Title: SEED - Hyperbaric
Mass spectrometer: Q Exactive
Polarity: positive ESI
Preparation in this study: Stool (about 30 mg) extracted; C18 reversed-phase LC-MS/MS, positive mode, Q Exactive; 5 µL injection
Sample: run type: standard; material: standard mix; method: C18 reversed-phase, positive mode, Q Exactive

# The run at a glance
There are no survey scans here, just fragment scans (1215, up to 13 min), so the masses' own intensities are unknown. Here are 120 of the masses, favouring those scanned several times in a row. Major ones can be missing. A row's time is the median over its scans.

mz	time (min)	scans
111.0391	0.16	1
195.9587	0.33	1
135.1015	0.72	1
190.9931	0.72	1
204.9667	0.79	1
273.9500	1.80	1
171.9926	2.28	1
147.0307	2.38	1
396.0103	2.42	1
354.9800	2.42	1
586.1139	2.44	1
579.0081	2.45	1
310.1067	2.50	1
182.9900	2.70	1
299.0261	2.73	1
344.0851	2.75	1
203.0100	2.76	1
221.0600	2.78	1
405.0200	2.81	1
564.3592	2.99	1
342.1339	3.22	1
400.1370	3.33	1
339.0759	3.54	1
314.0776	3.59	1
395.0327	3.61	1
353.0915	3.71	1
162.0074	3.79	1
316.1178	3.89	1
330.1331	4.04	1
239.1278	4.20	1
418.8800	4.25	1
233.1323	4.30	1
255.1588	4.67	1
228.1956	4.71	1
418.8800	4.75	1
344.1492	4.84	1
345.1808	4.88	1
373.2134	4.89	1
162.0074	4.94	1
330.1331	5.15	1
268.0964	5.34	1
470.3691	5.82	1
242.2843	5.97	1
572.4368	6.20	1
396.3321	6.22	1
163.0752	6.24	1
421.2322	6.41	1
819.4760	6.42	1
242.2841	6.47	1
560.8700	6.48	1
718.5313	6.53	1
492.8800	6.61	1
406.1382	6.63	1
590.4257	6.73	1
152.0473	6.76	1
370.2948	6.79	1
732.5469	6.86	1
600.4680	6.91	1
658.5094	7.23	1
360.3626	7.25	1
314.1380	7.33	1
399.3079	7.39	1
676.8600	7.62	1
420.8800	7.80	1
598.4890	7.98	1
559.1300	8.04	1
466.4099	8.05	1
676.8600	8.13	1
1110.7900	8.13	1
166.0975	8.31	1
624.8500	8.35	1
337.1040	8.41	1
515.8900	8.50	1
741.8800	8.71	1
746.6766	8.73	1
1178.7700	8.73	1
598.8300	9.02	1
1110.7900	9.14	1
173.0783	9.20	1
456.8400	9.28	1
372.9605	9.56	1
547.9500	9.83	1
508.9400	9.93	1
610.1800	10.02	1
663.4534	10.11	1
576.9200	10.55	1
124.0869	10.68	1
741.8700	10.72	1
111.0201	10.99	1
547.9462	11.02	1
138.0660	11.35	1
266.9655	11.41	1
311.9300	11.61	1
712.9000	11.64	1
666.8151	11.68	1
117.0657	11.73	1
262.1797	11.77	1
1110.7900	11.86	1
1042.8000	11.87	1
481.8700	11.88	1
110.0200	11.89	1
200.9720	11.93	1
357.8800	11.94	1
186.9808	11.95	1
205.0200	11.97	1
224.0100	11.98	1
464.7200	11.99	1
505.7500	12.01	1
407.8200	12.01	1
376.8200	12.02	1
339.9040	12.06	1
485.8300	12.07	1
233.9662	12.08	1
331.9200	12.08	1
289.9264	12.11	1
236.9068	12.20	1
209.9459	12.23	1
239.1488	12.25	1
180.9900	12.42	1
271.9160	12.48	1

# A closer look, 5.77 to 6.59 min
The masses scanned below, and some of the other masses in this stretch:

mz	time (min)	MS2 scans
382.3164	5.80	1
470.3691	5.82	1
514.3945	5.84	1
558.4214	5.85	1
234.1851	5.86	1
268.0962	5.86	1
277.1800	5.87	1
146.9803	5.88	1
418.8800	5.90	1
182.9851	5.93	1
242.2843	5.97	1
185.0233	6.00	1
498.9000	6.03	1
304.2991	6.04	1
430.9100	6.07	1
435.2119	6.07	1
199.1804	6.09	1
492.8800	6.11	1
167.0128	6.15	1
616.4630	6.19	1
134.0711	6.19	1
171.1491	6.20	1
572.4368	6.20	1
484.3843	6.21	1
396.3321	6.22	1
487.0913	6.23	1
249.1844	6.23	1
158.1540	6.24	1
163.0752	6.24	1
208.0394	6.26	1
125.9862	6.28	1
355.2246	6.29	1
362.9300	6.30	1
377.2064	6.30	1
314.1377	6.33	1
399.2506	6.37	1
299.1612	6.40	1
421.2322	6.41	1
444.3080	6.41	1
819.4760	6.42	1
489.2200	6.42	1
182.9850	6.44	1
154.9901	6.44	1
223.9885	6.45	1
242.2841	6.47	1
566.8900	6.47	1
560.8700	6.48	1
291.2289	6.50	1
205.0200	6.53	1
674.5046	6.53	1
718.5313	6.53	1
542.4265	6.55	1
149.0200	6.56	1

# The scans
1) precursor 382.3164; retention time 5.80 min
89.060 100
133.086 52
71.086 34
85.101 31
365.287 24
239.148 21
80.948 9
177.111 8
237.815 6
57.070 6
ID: Tentatively 3,6,9,12,15-Pentaoxatetracosan-1-ol, CCCCCCCCCOCCOCCOCCOCCOCCO or a related isomer (C19H40O6, [M+NH4]+). Confidence 0.51.
Candidates for C19H40O6 [M+NH4]+, with the chance of each:
  3,6,9,12,15-Pentaoxatetracosan-1-ol, CCCCCCCCCOCCOCCOCCOCCOCCO (0.37)
  CCC(C)CCCCCOCCOCCOCCOCCOCCO (0.07)
  CCCCCCC(C)COCCOCCOCCOCCOCCO (0.07)
  CCCC(C)CCCCOCCOCCOCCOCCOCCO (0.05)
  CCCCCC(C)CCOCCOCCOCCOCCOCCO (0.05)
  other (0.39)
Annotated peaks:
  57.070: C4H9+
  71.086: C5H11+
  85.101: C6H13+
  89.060: C4H9O2+
  133.086: C6H13O3+
  177.111: C8H17O4+
  239.148: C10H23O6+

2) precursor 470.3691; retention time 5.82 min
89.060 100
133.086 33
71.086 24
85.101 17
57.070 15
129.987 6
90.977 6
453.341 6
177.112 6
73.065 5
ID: Tentatively CCCCCCCCCOCCOCCOCCOCCOCCOCCOCCO or a related isomer (C23H48O8, [M+NH4]+). Confidence 0.52. Class: Organooxygen compounds.
Candidates for C23H48O8 [M+NH4]+, with the chance of each:
  CCCCCCCCCOCCOCCOCCOCCOCCOCCOCCO (0.41)
  CCC(C)CCCCCOCCOCCOCCOCCOCCOCCOCCO (in silico) (0.03)
  CC(C)CCCCCCOCCOCCOCCOCCOCCOCCOCCO (in silico) (0.03)
  other (0.53)
Annotated peaks:
  57.070: C4H9+
  71.086: C5H11+
  73.065: C4H9O+
  85.101: C6H13+
  89.060: C4H9O2+
  133.086: C6H13O3+
  177.112: C8H17O4+
  453.341: C23H49O8+

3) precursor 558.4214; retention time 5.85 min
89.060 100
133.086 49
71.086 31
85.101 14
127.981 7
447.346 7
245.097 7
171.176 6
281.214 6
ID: [M+NH4]+ of C27H56O10; best candidate, uncertain: CCCCCCCCCOCCOCCOCCOCCOCCOCCOCCOCCOCCO. Confidence 0.53.
Candidates for C27H56O10 [M+NH4]+, with the chance of each:
  CCCCCCCCCOCCOCCOCCOCCOCCOCCOCCOCCOCCO (0.53)
  other (0.47)
Annotated peaks:
  71.086: C5H11+
  85.101: C6H13+
  89.060: C4H9O2+
  133.086: C6H13O3+

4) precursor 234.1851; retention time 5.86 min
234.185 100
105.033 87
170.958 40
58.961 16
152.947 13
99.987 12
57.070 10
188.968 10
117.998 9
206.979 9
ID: Tentative composition C15H24NO+.

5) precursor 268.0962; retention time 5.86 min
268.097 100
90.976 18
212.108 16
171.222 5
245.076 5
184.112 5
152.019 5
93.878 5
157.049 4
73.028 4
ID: Tentative composition C16H14NO3+.

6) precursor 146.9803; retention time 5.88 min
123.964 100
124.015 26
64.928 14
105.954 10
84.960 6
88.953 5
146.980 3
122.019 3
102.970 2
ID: Reads as inorganic or metal-containing ion. A better scan would help confirm this. Confidence 0.76.

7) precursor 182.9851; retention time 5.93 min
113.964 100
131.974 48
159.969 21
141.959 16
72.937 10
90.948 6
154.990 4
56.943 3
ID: Reads as inorganic or metal-containing ion. Confidence 0.80.

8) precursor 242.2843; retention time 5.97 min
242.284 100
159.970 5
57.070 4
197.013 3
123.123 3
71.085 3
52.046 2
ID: Composition C16H36N+; not identified further.

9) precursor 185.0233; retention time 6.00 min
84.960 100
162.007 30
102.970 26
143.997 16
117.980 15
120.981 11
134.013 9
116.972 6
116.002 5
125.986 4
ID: Reads as calcium adduct ion (CaC5H9N2O3+). Confidence 0.93.

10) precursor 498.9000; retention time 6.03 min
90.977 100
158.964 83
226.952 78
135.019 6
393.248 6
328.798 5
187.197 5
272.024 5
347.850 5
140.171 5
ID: Reads as salt cluster ion. Confidence 0.96.

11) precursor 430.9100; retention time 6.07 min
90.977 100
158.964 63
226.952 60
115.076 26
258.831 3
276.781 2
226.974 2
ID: Reads as salt cluster ion. Confidence 0.80.

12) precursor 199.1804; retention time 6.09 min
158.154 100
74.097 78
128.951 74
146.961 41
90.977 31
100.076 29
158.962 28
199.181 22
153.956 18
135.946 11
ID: Tentative composition C11H23N2O+.

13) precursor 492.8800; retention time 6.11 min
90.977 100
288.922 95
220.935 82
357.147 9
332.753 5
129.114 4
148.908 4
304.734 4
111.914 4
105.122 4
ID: Reads as inorganic or metal-containing ion. Confidence 0.80.

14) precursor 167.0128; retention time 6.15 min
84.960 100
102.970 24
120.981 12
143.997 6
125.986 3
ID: Reads as inorganic or metal-containing ion. Confidence 0.80.

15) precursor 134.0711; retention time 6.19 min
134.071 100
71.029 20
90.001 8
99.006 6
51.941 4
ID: Ion C7H8N3+, likely [M+H]+ of C7H7N3; structure open.

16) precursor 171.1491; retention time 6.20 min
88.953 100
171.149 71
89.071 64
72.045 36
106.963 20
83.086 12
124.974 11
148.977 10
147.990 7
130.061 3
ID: Ion C9H19N2O+, likely [M+H]+ of C9H18N2O; structure open.

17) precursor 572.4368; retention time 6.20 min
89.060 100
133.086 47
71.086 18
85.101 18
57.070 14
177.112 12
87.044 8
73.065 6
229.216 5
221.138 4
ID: Tentatively CCCCCCCCCCOCCOCCOCCOCCOCCOCCOCCOCCOCCO or a related isomer (C28H58O10, [M+NH4]+). Confidence 0.52. Class: Organooxygen compounds.
Annotated peaks:
  57.070: C4H9+
  71.086: C5H11+
  73.065: C4H9O+
  85.101: C6H13+
  87.044: C4H7O2+
  89.060: C4H9O2+
  133.086: C6H13O3+
  177.112: C8H17O4+
  229.216: C14H29O2+

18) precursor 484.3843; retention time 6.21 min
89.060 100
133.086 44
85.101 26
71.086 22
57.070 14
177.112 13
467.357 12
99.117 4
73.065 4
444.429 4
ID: Tentatively CCCCCCCCCCOCCOCCOCCOCCOCCOCCOCCO or a related isomer (C24H50O8, [M+NH4]+). Confidence 0.66. Class: Organooxygen compounds.
Annotated peaks:
  57.070: C4H9+
  71.086: C5H11+
  85.101: C6H13+
  89.060: C4H9O2+
  99.117: C7H15+
  133.086: C6H13O3+
  177.112: C8H17O4+
  467.357: C24H51O8+

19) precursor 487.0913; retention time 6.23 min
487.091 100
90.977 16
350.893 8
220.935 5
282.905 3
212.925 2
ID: Reads as inorganic or metal-containing ion. Confidence 0.65.

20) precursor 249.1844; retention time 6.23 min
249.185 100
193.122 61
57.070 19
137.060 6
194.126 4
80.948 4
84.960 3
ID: [M+H]+ of C16H24O2, probably 3',5'-Bis(tert-butyl)-4'-hydroxyacetophenone, CC(=O)c1cc(C(C)(C)C)c(O)c(C(C)(C)C)c1. Confidence 0.76.
Candidates for C16H24O2 [M+H]+, with the chance of each:
  3',5'-Bis(tert-butyl)-4'-hydroxyacetophenone, CC(=O)c1cc(C(C)(C)C)c(O)c(C(C)(C)C)c1 (0.76)
  1-(3,5-ditert-butyl-2-hydroxyphenyl)ethanone, CC(=O)c1cc(C(C)(C)C)cc(C(C)(C)C)c1O (0.03)
  7-tert-butyl-2,2,8-trimethyl-3,4-dihydrochromen-6-ol, Cc1c2c(cc(O)c1C(C)(C)C)CCC(C)(C)O2 (0.03)
  other (0.18)
Annotated peaks:
  57.070: C4H9+ (piece *C(C)(C)C)
  137.060: C8H9O2+
  193.122: C12H17O2+ (piece *c1cc(C(C)=O)cc(C(C)(C)C)c1O)
  249.185: precursor

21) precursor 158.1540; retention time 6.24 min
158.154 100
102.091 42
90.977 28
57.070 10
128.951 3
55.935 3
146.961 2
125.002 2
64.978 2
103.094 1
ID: Ion C9H20NO+, likely [M+H]+ of C9H19NO; structure open. Confidence 0.85.
Candidates for C9H19NO [M+H]+, with the chance of each:
  3-methyl-N-(2-methylpropyl)butanamide, CC(C)CNC(=O)CC(C)C (0.06)
  N-(2-methylpropyl)pentanamide, CCCCC(=O)NCC(C)C (0.06)
  N,N-dibutylformamide, CCCCN(C=O)CCCC (0.05)
  other (0.83)
Annotated peaks:
  57.070: C4H9+
  102.091: C5H12NO+
  158.154: precursor

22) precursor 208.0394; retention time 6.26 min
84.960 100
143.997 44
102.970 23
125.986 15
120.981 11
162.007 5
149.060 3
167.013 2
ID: Reads as calcium adduct ion (CaC7H10N3O2+). Confidence 0.80.

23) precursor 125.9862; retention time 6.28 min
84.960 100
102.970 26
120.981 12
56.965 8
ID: Reads as calcium adduct ion (CaC3H4NO2+). Confidence 0.65.

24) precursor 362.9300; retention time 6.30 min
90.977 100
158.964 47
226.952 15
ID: Reads as salt cluster ion. Confidence 0.97.

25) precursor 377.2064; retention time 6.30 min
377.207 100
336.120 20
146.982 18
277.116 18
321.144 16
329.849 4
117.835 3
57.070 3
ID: Ion C16H35NaO6P+, likely [M+Na]+ of C16H35O6P; structure open. Confidence 0.94.
Candidates for C16H35O6P [M+Na]+, with the chance of each:
  CCCCOCCOP(=O)(OCCCC)OCCOCCCC (in silico) (0.17)
  other (0.83)
Annotated peaks:
  57.070: C4H9+
  146.982: C2H5NaO4P+
  277.116: C10H23NaO5P+
  321.144: C12H27NaO6P+
  377.207: precursor

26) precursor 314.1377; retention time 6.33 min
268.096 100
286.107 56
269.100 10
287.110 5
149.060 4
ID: [M+H]+ of C18H19NO4; best candidate, uncertain: Coumarin 314, CCOC(=O)c1cc2cc3c4c(c2oc1=O)CCCN4CCC3. Confidence 0.52. Class: Coumarins and derivatives.
Candidates for C18H19NO4 [M+H]+, with the chance of each:
  Coumarin 314, CCOC(=O)c1cc2cc3c4c(c2oc1=O)CCCN4CCC3 (0.52)
  other (0.48)
Annotated peaks:
  268.096: C16H14NO3+
  286.107: C16H16NO4+

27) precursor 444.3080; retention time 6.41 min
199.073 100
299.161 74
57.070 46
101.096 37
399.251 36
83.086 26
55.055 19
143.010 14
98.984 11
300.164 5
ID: Ion C20H47NO7P+, likely [M+NH4]+ of C20H43O7P; structure open. Confidence 0.88. Class: Organic phosphoric acids and derivatives.
Annotated peaks:
  55.055: C4H7+
  57.070: C4H9+
  83.086: C6H11+
  98.984: H4O4P+
  101.096: C6H13O+
  143.010: C2H8O5P+
  199.073: C6H16O5P+
  299.161: C12H28O6P+
  399.251: C18H40O7P+

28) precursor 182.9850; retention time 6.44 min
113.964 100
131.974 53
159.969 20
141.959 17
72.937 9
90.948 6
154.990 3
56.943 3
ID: Reads as inorganic or metal-containing ion. Confidence 0.80.

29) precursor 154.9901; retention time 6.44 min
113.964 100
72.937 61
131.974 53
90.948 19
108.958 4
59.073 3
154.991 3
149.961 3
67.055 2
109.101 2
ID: Reads as inorganic or metal-containing ion. Confidence 0.80.

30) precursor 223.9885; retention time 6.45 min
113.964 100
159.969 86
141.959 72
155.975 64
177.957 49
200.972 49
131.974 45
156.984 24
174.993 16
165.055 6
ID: Reads as inorganic or metal-containing ion. Confidence 0.80.

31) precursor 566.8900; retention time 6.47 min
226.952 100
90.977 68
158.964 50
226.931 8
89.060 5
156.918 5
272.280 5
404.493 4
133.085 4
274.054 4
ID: Reads as salt cluster ion. Confidence 0.80.

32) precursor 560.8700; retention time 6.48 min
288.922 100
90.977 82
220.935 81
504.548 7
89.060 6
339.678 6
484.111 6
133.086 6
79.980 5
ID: Reads as inorganic or metal-containing ion. Confidence 0.80.

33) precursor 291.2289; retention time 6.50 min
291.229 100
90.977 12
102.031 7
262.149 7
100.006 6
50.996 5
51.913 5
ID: Composition C17H32NaO2+; not identified further. This ion alone may not settle the call.

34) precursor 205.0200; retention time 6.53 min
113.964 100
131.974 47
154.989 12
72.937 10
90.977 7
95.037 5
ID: Reads as inorganic or metal-containing ion. Confidence 0.80.

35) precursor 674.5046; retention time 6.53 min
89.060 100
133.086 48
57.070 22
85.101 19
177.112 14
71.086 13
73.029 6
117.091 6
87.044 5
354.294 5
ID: Tentatively CCCCCCCCCCCOCCOCCOCCOCCOCCOCCOCCOCCOCCOCCOCCO or a related isomer (C33H68O12, [M+NH4]+). Confidence 0.65. Class: Organooxygen compounds.
Annotated peaks:
  57.070: C4H9+
  71.086: C5H11+
  73.029: C3H5O2+
  85.101: C6H13+
  87.044: C4H7O2+
  89.060: C4H9O2+
  117.091: C6H13O2+
  133.086: C6H13O3+
  177.112: C8H17O4+

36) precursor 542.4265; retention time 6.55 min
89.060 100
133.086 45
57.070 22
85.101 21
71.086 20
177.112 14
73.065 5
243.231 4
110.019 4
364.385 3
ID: Tentatively CCCCCCCCCCCOCCOCCOCCOCCOCCOCCOCCOCCO or a related isomer (C27H56O9, [M+NH4]+). Confidence 0.60. Class: Organooxygen compounds.
Annotated peaks:
  57.070: C4H9+
  71.086: C5H11+
  73.065: C4H9O+
  85.101: C6H13+
  89.060: C4H9O2+
  133.086: C6H13O3+
  177.112: C8H17O4+
  243.231: C15H31O2+

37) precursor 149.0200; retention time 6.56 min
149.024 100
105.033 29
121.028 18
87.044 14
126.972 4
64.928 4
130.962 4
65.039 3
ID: Unknown.

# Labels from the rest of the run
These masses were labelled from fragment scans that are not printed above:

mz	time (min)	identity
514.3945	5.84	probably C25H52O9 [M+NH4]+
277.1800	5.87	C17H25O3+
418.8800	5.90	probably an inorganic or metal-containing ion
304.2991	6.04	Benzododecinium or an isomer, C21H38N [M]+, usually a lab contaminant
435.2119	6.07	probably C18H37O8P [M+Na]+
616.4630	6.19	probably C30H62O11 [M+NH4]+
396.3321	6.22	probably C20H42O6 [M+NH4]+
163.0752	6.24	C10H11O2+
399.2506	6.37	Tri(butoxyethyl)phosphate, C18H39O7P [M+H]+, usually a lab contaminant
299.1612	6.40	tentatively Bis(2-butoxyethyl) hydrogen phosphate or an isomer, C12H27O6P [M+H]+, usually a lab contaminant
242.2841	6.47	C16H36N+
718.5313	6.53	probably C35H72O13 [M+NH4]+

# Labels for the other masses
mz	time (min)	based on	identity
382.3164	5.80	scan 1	tentatively 3,6,9,12,15-Pentaoxatetracosan-1-ol or an isomer, C19H40O6 [M+NH4]+, usually a lab contaminant
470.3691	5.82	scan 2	tentatively CCCCCCCCCOCCOCCOCCOCCOCCOCCOCCO or an isomer, C23H48O8 [M+NH4]+, usually a lab contaminant
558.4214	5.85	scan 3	tentatively CCCCCCCCCOCCOCCOCCOCCOCCOCCOCCOCCOCCO, C27H56O10 [M+NH4]+, usually a lab contaminant
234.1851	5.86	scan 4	tentatively C15H24NO+
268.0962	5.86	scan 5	tentatively C16H14NO3+
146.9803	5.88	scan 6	probably an inorganic or metal-containing ion
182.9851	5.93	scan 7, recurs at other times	probably an inorganic or metal-containing ion (perhaps background, or a peak's tail)
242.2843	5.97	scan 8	probably C16H36N+
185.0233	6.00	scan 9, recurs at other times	probably a calcium adduct ion (perhaps background, or a peak's tail)
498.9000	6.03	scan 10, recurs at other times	probably a salt cluster ion (perhaps background, or a peak's tail)
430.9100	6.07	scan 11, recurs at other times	probably a salt cluster ion (perhaps background, or a peak's tail)
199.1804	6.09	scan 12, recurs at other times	tentatively C11H23N2O+ (perhaps background, or a peak's tail)
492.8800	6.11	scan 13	probably an inorganic or metal-containing ion
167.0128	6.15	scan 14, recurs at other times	probably an inorganic or metal-containing ion (perhaps background, or a peak's tail)
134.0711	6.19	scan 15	probably C7H7N3 [M+H]+
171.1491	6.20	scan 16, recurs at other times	probably C9H18N2O [M+H]+ (perhaps background, or a peak's tail)
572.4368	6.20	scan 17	tentatively CCCCCCCCCCOCCOCCOCCOCCOCCOCCOCCOCCOCCO or an isomer, C28H58O10 [M+NH4]+, usually a lab contaminant
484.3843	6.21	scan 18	tentatively CCCCCCCCCCOCCOCCOCCOCCOCCOCCOCCO or an isomer, C24H50O8 [M+NH4]+, usually a lab contaminant
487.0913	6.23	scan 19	probably an inorganic or metal-containing ion
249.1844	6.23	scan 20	likely 3',5'-Bis(tert-butyl)-4'-hydroxyacetophenone, C16H24O2 [M+H]+, usually a lab contaminant
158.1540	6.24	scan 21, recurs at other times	probably C9H19NO [M+H]+ (perhaps background, or a peak's tail)
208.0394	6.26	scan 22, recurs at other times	probably a calcium adduct ion (perhaps background, or a peak's tail)
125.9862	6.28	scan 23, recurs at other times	probably a calcium adduct ion (perhaps background, or a peak's tail)
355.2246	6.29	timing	probably [M+H]+ of the molecule that gives 377.2064 (C16H35O6P)
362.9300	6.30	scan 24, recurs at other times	probably a salt cluster ion (perhaps background, or a peak's tail)
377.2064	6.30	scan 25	probably C16H35O6P [M+Na]+
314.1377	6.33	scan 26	tentatively Coumarin 314, C18H19NO4 [M+H]+, usually a lab contaminant
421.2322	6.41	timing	probably [M+Na]+ of the molecule that gives 399.2506 (Tri(butoxyethyl)phosphate), usually a lab contaminant
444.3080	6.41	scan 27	probably C20H43O7P [M+NH4]+
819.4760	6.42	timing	probably [2M+Na]+ of the molecule that gives 399.2506 (Tri(butoxyethyl)phosphate), usually a lab contaminant
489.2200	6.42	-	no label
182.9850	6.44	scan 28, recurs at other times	probably an inorganic or metal-containing ion (perhaps background, or a peak's tail)
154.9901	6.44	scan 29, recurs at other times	probably an inorganic or metal-containing ion (perhaps background, or a peak's tail)
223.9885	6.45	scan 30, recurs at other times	probably an inorganic or metal-containing ion (perhaps background, or a peak's tail)
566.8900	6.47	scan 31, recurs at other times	probably a salt cluster ion (perhaps background, or a peak's tail)
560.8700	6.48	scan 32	probably an inorganic or metal-containing ion
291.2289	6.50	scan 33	probably C17H32NaO2+
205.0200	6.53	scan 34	probably an inorganic or metal-containing ion
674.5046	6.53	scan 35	tentatively CCCCCCCCCCCOCCOCCOCCOCCOCCOCCOCCOCCOCCOCCOCCO or an isomer, C33H68O12 [M+NH4]+, usually a lab contaminant
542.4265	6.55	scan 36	tentatively CCCCCCCCCCCOCCOCCOCCOCCOCCOCCOCCOCCO or an isomer, C27H56O9 [M+NH4]+, usually a lab contaminant
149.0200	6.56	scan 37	no label

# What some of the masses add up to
- At 6.30 min, 2 masses probably come from one molecule, C16H35O6P: 377.2064 [M+Na]+ and 355.2246 [M+H]+.
- At 6.37 min, 3 masses probably come from one molecule, Tri(butoxyethyl)phosphate (C18H39O7P), usually a lab contaminant: 399.2506 [M+H]+, 421.2322 [M+Na]+ and 819.4760 [2M+Na]+.